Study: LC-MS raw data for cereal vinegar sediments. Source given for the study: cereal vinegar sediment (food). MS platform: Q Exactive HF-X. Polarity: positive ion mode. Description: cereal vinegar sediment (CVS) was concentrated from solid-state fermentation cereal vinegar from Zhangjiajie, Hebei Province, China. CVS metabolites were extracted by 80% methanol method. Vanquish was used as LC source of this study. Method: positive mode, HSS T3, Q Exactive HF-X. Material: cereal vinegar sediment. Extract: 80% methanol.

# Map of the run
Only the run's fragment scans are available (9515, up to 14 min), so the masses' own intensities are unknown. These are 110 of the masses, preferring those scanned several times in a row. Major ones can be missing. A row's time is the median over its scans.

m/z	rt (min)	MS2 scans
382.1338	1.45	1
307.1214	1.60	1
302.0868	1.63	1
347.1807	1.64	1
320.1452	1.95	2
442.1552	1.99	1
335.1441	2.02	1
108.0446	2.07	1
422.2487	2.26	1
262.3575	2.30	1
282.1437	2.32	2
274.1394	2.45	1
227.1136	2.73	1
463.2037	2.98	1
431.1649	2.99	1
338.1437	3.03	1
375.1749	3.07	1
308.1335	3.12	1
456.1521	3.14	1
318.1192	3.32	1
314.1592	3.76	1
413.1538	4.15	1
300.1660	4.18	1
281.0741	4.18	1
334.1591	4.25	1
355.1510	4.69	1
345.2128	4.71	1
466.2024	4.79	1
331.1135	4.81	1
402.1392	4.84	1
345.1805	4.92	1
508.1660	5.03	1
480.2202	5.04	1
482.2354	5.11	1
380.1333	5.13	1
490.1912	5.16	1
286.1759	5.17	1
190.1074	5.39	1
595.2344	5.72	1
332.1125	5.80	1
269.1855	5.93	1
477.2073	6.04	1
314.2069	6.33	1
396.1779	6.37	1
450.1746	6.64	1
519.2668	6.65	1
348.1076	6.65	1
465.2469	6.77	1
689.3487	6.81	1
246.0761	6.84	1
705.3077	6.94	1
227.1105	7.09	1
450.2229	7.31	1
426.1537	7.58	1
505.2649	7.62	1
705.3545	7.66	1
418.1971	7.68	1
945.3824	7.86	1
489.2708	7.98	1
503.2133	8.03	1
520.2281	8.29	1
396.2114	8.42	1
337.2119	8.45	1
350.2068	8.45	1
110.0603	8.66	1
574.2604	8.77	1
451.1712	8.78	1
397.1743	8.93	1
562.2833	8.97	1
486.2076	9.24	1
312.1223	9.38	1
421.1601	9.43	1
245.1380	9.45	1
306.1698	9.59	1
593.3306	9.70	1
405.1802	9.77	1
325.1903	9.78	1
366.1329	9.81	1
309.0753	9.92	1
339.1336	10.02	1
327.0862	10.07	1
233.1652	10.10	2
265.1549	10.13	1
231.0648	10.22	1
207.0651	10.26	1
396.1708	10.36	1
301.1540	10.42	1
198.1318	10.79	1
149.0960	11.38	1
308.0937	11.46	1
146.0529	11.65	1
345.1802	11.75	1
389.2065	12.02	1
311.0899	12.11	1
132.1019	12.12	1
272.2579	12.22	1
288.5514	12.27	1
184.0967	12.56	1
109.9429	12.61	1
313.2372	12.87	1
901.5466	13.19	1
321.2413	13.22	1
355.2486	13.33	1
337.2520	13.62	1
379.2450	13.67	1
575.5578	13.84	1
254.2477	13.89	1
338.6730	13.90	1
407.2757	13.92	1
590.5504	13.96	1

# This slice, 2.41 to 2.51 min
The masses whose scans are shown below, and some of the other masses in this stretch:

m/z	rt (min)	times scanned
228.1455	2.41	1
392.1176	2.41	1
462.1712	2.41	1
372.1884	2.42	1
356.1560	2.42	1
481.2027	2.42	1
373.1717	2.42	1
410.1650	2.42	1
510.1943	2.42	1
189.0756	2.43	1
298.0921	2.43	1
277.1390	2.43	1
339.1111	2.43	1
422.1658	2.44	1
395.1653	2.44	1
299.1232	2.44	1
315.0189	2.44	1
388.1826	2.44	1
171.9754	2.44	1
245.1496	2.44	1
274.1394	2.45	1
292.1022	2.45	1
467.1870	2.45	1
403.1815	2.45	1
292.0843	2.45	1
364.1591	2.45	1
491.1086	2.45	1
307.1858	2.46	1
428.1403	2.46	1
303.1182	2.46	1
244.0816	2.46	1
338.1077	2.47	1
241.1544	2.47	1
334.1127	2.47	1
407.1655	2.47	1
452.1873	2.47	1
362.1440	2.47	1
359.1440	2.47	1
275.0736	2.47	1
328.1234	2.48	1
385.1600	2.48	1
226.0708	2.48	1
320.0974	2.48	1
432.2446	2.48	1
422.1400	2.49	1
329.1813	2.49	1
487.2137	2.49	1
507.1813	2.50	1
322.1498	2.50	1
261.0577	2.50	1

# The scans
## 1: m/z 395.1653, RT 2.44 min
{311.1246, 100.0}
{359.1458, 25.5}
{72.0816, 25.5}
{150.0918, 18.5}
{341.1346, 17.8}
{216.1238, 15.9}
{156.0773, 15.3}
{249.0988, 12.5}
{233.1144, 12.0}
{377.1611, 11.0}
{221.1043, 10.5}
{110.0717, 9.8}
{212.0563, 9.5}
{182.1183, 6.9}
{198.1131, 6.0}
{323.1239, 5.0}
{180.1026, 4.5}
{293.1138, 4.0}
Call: C15H27N2O10+; most likely C15H26N2O10 as [M+H]+. No structure assigned.
Candidates for C15H26N2O10 [M+H]+, with the chance of each: CC(C)C(NCC1(O)OCC(O)C(O)C1O)C(=O)NC(CC(=O)O)C(=O)O, p=0.15; something else, p=0.85
Annotated peaks: 72.0816: C4H10N+; 150.0918: C9H12NO+; 180.1026: C10H14NO2+; 182.1183: C10H16NO2+; 198.1131: C10H16NO3+; 212.0563: C9H10NO5+; 216.1238: C10H18NO4+; 233.1144: C9H17N2O5+; 249.0988: C10H17O7+; 293.1138: C14H17N2O5+; 311.1246: C14H19N2O6+; 341.1346: C15H21N2O7+ (3 H2O lost); 359.1458: C15H23N2O8+ (2 H2O lost)

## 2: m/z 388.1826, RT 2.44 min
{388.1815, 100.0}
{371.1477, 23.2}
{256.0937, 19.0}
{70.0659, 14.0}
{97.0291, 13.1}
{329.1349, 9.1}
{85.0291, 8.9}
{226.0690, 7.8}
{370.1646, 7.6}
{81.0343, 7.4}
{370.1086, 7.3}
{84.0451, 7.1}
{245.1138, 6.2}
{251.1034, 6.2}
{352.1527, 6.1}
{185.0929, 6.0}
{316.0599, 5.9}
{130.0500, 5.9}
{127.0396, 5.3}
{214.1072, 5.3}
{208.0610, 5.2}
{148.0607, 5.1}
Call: By mass alone: 130.0500 C5H8NO3+, 127.0396 C6H7O3+, 97.0291 C5H5O2+, 85.0291 C4H5O2+, 84.0451 C4H6NO+, 81.0343 C5H5O+, 70.0659 C4H8N+. Possible markers: 84.0451 (glutamate or glutamine fragment), 70.0659 (proline immonium).

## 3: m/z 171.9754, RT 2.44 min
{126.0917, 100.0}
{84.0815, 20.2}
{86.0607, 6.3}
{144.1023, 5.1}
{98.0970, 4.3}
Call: Unknown.

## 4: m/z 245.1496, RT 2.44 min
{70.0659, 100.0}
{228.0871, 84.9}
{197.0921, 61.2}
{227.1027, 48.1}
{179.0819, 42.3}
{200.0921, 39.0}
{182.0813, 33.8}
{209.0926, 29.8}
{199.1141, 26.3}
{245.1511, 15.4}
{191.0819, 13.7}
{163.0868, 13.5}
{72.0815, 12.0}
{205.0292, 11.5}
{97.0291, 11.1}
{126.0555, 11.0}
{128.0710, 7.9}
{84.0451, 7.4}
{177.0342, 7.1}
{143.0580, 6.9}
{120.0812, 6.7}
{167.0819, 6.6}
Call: Tentative composition C11H21N2O4+. Class: Carboxylic acids and derivatives.
Annotated peaks: 70.0659: C4H8N+; 72.0815: C4H10N+; 84.0451: C4H6NO+; 97.0291: C5H5O2+; 120.0812: C8H10N+; 126.0555: C6H8NO2+; 128.0710: C6H10NO2+; 163.0868: C9H11N2O+; 167.0819: C8H11N2O2+; 179.0819: C9H11N2O2+; 182.0813: C9H12NO3+; 197.0921: C9H13N2O3+; 200.0921: C9H14NO4+ (C2H7N lost); 245.1511: precursor

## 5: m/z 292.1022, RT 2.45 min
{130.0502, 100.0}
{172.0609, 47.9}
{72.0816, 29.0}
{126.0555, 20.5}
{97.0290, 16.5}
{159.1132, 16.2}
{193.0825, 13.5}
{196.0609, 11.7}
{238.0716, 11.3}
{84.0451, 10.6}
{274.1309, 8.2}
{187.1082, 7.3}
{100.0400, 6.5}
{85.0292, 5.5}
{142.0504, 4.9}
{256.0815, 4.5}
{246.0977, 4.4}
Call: Composition C11H18NO8+; not identified further.
Annotated peaks: 72.0816: C4H10N+; 84.0451: C4H6NO+; 85.0292: C4H5O2+; 97.0290: C5H5O2+; 100.0400: C4H6NO2+; 126.0555: C6H8NO2+; 130.0502: C5H8NO3+; 142.0504: C6H8NO3+; 172.0609: C7H10NO4+; 196.0609: C9H10NO4+; 238.0716: C11H12NO5+ (3 H2O lost); 246.0977: C10H16NO6+ (CH2O2 lost)

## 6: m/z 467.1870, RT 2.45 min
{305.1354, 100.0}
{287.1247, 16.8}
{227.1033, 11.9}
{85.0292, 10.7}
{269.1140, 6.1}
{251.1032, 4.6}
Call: Composition C18H31N2O12+; not identified further.
Annotated peaks: 85.0292: C4H5O2+; 227.1033: C10H15N2O4+; 251.1032: C12H15N2O4+; 269.1140: C12H17N2O5+; 287.1247: C12H19N2O6+; 305.1354: C12H21N2O7+

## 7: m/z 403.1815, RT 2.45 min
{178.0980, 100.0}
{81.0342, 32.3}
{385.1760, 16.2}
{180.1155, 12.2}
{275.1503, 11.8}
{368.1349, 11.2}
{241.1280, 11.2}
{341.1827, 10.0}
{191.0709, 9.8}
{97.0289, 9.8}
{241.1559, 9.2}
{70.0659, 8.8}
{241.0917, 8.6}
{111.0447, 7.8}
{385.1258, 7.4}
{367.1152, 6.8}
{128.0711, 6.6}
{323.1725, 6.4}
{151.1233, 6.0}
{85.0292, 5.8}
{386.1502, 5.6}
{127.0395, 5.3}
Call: By mass alone: 151.1233 C9H15N2+, 128.0711 C6H10NO2+, 127.0395 C6H7O3+, 111.0447 C6H7O2+, 97.0289 C5H5O2+, 85.0292 C4H5O2+, 81.0342 C5H5O+, 70.0659 C4H8N+.

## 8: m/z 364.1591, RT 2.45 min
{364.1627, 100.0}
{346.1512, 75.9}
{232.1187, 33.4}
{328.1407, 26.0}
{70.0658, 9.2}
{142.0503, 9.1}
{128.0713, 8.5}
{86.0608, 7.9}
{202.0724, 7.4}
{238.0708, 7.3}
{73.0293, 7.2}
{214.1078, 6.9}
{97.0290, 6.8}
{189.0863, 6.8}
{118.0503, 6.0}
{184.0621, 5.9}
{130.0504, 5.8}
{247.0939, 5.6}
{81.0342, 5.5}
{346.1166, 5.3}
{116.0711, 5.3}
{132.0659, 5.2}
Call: Precursor ion composition C15H26NO9+; no structure assigned.
Annotated peaks: 70.0658: C4H8N+; 73.0293: C3H5O2+; 81.0342: C5H5O+; 86.0608: C4H8NO+; 97.0290: C5H5O2+; 116.0711: C5H10NO2+; 118.0503: C4H8NO3+; 128.0713: C6H10NO2+; 130.0504: C5H8NO3+; 132.0659: C5H10NO3+; 142.0503: C6H8NO3+; 184.0621: C8H10NO4+; 202.0724: C8H12NO5+; 214.1078: C10H16NO4+; 232.1187: C10H18NO5+; 328.1407: C15H22NO7+ (2 H2O lost); 346.1512: C15H24NO8+ (H2O lost); 364.1627: precursor

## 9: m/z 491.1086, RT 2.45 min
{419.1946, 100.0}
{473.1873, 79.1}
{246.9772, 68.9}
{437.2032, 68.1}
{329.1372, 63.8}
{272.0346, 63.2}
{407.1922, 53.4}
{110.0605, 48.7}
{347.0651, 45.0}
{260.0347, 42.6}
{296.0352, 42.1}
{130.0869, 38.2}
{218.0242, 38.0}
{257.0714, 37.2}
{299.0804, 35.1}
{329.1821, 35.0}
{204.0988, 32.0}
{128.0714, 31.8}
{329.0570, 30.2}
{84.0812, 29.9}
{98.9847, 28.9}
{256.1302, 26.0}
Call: Losses from the precursor: C6H10O5 to 329.0570. By mass alone: 130.0869 C6H12NO2+, 128.0714 C6H10NO2+, 110.0605 C6H8NO+, 84.0812 C5H10N+. Possible markers: 84.0812 (lysine or pipecolate immonium).

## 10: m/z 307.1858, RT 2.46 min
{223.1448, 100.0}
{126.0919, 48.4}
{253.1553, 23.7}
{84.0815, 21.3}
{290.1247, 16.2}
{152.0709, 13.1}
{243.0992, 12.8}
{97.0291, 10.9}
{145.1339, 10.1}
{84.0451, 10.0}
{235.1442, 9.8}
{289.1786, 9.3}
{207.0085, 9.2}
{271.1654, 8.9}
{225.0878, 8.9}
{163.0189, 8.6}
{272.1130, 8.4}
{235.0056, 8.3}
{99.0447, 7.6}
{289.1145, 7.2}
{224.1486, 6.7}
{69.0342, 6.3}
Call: C13H27N2O6+; most likely C13H26N2O6 as [M+H]+. No structure assigned.
Annotated peaks: 69.0342: C4H5O+; 84.0451: C4H6NO+; 84.0815: C5H10N+; 97.0291: C5H5O2+; 99.0447: C5H7O2+; 126.0919: C7H12NO+; 145.1339: C7H17N2O+; 152.0709: C8H10NO2+; 223.1448: C12H19N2O2+; 235.1442: C13H19N2O2+; 253.1553: C13H21N2O3+ (3 H2O lost)

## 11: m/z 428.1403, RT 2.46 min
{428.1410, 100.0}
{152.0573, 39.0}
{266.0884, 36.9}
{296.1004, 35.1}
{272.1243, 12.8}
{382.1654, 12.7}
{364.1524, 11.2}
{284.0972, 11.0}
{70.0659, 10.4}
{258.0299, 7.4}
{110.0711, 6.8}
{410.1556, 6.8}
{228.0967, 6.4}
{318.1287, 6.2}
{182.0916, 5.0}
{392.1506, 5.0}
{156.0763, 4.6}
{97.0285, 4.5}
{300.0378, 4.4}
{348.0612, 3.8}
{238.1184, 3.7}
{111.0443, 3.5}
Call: Losses from the precursor: C5H8O4 to 296.1004, C6H10O5 to 266.0884. By mass alone: 111.0443 C6H7O2+, 97.0285 C5H5O2+, 70.0659 C4H8N+. Possible markers: 70.0659 (proline immonium).

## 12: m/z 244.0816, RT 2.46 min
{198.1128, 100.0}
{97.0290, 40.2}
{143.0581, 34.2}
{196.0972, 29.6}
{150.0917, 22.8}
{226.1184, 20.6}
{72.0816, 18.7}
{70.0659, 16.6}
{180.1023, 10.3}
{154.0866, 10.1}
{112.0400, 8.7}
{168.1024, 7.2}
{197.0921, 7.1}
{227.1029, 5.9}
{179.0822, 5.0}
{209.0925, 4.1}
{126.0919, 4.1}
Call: Composition C10H14NO6+; not identified further. This ion alone may not settle the call.

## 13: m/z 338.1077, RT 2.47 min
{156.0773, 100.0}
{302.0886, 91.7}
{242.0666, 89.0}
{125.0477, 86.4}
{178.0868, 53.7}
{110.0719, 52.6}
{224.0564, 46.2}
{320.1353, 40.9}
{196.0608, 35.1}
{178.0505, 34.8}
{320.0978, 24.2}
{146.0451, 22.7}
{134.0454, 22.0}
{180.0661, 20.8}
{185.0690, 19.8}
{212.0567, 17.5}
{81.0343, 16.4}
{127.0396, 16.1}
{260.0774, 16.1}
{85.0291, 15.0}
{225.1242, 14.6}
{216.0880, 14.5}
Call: C12H20NO10+; most likely C12H19NO10 as [M+H]+. No structure assigned.
Annotated peaks: 81.0343: C5H5O+; 85.0291: C4H5O2+; 125.0477: C6H7NO2+•; 127.0396: C6H7O3+; 134.0454: C4H8NO4+; 146.0451: C5H8NO4+; 178.0505: C9H8NO3+; 178.0868: C10H12NO2+; 180.0661: C9H10NO3+; 185.0690: C8H11NO4+•; 196.0608: C9H10NO4+; 212.0567: C9H10NO5+; 216.0880: C9H14NO5+; 224.0564: C10H10NO5+; 242.0666: C10H12NO6+; 260.0774: C10H14NO7+ (C2H6O3 lost); 302.0886: C12H16NO8+ (2 H2O lost); 320.0978: C12H18NO9+ (H2O lost)

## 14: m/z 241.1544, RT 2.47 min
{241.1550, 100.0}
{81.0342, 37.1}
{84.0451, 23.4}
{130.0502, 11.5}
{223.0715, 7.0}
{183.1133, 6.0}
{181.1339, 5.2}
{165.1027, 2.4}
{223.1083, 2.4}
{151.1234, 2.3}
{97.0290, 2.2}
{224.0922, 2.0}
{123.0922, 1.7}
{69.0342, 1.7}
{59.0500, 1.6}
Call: Tentative composition C12H21N2O3+.
Annotated peaks: 59.0500: C3H7O+; 69.0342: C4H5O+; 81.0342: C5H5O+; 84.0451: C4H6NO+; 97.0290: C5H5O2+; 123.0922: C7H11N2+; 130.0502: C5H8NO3+; 151.1234: C9H15N2+ (C3H6O3 lost); 165.1027: C9H13N2O+ (C3H8O2 lost); 181.1339: C10H17N2O+ (C2H4O2 lost); 183.1133: C9H15N2O2+ (C3H6O lost); 241.1550: precursor

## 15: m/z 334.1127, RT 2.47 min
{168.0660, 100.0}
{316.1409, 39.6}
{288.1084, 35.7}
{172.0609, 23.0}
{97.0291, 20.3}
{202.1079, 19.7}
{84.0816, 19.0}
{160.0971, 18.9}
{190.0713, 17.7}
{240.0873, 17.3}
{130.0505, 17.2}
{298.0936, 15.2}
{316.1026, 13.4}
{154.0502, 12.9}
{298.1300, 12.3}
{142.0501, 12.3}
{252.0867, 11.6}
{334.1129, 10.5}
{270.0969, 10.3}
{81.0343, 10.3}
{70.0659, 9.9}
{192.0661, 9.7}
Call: Composition C13H20NO9+; not identified further.
Annotated peaks: 70.0659: C4H8N+; 81.0343: C5H5O+; 84.0816: C5H10N+; 97.0291: C5H5O2+; 130.0505: C5H8NO3+; 142.0501: C6H8NO3+; 154.0502: C7H8NO3+; 160.0971: C7H14NO3+; 168.0660: C8H10NO3+; 172.0609: C7H10NO4+; 190.0713: C7H12NO5+; 192.0661: C10H10NO3+; 202.1079: C9H16NO4+; 240.0873: C11H14NO5+ (C2H6O4 lost); 288.1084: C12H18NO7+ (CH2O2 lost); 298.0936: C13H16NO7+ (2 H2O lost); 334.1129: precursor

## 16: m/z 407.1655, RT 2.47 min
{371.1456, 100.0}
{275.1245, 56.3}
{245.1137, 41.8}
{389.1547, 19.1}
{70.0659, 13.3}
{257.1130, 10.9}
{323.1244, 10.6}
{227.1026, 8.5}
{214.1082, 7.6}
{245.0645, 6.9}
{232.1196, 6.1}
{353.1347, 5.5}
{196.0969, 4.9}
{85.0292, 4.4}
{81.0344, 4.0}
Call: C16H27N2O10+; most likely C16H26N2O10 as [M+H]+. No structure assigned.
Annotated peaks: 70.0659: C4H8N+; 81.0344: C5H5O+; 85.0292: C4H5O2+; 196.0969: C10H14NO3+; 214.1082: C10H16NO4+; 232.1196: C10H18NO5+; 245.1137: C10H17N2O5+; 275.1245: C11H19N2O6+; 323.1244: C15H19N2O6+; 353.1347: C16H21N2O7+ (3 H2O lost); 371.1456: C16H23N2O8+ (2 H2O lost)

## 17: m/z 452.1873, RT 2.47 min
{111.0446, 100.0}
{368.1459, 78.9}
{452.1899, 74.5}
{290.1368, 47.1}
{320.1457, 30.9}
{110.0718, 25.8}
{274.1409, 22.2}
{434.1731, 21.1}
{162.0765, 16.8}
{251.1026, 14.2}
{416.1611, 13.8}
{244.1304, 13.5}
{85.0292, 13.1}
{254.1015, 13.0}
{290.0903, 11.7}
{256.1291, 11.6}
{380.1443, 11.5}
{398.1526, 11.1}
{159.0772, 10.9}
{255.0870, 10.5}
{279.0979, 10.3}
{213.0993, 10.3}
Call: Tentative composition C17H30N3O11+. This ion alone may not settle the call.
Annotated peaks: 85.0292: C4H5O2+; 110.0718: C5H8N3+; 111.0446: C6H7O2+; 159.0772: C6H11N2O3+; 162.0765: C6H12NO4+; 244.1304: C10H18N3O4+; 255.0870: C12H15O6+; 274.1409: C11H20N3O5+; 290.0903: C14H14N2O5+•; 290.1368: C11H20N3O6+; 320.1457: C12H22N3O7+; 368.1459: C16H22N3O7+; 380.1443: C14H24N2O10+•; 452.1899: precursor

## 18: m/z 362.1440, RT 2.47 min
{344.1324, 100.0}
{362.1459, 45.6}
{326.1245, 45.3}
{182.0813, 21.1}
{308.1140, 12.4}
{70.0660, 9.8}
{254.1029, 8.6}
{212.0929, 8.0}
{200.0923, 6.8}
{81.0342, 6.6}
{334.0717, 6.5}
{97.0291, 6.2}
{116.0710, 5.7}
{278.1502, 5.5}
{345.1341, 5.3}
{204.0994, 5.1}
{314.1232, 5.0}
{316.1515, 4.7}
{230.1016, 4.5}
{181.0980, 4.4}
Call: Tentative composition C15H24NO9+. This ion alone may not settle the call.

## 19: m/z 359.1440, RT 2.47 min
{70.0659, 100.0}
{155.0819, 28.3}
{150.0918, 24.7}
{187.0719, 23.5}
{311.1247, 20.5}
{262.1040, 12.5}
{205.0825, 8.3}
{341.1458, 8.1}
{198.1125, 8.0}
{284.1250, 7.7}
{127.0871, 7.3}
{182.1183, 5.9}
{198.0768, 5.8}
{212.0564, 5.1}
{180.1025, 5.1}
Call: Comes out with scan 1, and the two masses fit one molecule, C15H26N2O10, as [M+H]+ there and [M+H-2H2O]+ here. That would make the ion C15H23N2O8+.
Annotated peaks: 70.0659: C4H8N+; 127.0871: C6H11N2O+; 150.0918: C9H12NO+; 155.0819: C7H11N2O2+; 180.1025: C10H14NO2+; 182.1183: C10H16NO2+; 187.0719: C7H11N2O4+; 198.0768: C9H12NO4+; 198.1125: C10H16NO3+; 205.0825: C7H13N2O5+; 212.0564: C9H10NO5+; 311.1247: C14H19N2O6+ (CH4O2 lost)

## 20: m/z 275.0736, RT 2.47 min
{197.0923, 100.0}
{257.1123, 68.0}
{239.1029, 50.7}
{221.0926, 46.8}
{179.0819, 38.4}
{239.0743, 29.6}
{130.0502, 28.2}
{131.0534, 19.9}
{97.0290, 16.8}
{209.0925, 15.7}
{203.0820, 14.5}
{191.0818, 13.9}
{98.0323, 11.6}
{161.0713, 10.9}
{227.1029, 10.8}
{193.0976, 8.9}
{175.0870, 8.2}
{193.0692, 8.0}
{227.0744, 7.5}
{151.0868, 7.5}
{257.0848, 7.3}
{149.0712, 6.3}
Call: By mass alone: 130.0502 C5H8NO3+, 97.0290 C5H5O2+.

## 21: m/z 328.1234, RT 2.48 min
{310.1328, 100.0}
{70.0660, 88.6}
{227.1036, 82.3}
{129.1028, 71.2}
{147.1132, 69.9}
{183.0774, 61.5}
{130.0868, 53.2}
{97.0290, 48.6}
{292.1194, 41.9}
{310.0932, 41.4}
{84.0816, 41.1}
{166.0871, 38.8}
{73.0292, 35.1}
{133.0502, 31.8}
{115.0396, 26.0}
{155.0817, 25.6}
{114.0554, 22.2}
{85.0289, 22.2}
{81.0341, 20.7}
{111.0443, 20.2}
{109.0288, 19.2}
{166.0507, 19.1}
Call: By mass alone: 147.1132 C6H15N2O2+, 133.0502 C5H9O4+, 130.0868 C6H12NO2+, 115.0396 C5H7O3+, 114.0554 C5H8NO2+, 111.0443 C6H7O2+, 109.0288 C6H5O2+, 97.0290 C5H5O2+, 85.0289 C4H5O2+, 84.0816 C5H10N+, 81.0341 C5H5O+, 73.0292 C3H5O2+, 70.0660 C4H8N+. Possible markers: 84.0816 (lysine or pipecolate immonium), 70.0660 (proline immonium).

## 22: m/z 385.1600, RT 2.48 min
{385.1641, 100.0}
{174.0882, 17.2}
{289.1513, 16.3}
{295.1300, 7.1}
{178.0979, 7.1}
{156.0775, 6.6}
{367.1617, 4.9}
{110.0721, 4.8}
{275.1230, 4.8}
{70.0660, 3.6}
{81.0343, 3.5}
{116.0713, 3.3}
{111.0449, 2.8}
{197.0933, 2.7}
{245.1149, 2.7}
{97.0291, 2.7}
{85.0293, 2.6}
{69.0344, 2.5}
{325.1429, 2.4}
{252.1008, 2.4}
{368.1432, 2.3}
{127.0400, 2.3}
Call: By mass alone: 174.0882 C6H12N3O3+, 156.0775 C6H10N3O2+, 127.0400 C6H7O3+, 116.0713 C5H10NO2+, 111.0449 C6H7O2+, 110.0721 C5H8N3+, 97.0291 C5H5O2+, 85.0293 C4H5O2+, 81.0343 C5H5O+, 70.0660 C4H8N+, 69.0344 C4H5O+. Possible markers: 110.0721 (histidine immonium), 70.0660 (proline immonium).

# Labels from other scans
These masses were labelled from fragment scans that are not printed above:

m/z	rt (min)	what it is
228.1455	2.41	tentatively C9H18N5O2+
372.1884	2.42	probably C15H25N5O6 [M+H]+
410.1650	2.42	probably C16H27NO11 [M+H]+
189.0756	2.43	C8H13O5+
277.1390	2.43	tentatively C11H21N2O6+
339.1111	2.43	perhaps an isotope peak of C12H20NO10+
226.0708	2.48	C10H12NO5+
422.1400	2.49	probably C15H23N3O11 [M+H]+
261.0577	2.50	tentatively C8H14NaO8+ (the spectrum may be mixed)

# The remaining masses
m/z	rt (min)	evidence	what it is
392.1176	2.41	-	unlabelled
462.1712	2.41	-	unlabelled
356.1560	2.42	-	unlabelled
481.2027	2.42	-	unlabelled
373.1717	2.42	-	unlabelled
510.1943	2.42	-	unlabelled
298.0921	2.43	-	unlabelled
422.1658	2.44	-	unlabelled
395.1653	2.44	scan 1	probably C15H26N2O10 [M+H]+
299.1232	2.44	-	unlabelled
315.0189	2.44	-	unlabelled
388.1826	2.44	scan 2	unlabelled
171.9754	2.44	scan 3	unlabelled
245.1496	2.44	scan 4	tentatively C11H21N2O4+
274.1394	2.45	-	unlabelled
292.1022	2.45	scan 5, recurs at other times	C11H18NO8+ (perhaps background, or a peak's tail)
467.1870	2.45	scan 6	C18H31N2O12+
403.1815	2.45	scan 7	unlabelled
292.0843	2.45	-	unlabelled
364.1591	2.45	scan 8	C15H26NO9+
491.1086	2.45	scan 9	unlabelled
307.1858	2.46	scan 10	probably C13H26N2O6 [M+H]+
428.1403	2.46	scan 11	unlabelled
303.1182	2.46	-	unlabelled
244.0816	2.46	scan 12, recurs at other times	probably C10H14NO6+ (perhaps background, or a peak's tail)
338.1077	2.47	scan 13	probably C12H19NO10 [M+H]+
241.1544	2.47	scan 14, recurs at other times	tentatively C12H21N2O3+ (perhaps background, or a peak's tail)
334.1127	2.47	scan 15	C13H20NO9+
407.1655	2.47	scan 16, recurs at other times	probably C16H26N2O10 [M+H]+ (perhaps background, or a peak's tail)
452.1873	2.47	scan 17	tentatively C17H30N3O11+
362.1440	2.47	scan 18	tentatively C15H24NO9+
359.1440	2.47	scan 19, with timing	probably [M+H-2H2O]+ of the molecule that gives 395.1653 (C15H26N2O10)
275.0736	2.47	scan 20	unlabelled
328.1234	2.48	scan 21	unlabelled
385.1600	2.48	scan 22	unlabelled
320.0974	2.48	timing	probably [M+H-H2O]+ of the molecule that gives 338.1077 (C12H19NO10)
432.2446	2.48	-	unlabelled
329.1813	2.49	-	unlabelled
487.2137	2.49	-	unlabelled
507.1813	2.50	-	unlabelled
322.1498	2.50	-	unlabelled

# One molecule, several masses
- At 2.44 min, 2 masses probably come from one molecule, C15H26N2O10: 395.1653 [M+H]+ and 359.1440 [M+H-2H2O]+.
- At 2.47 min, 2 masses probably come from one molecule, C12H19NO10: 338.1077 [M+H]+ and 320.0974 [M+H-H2O]+.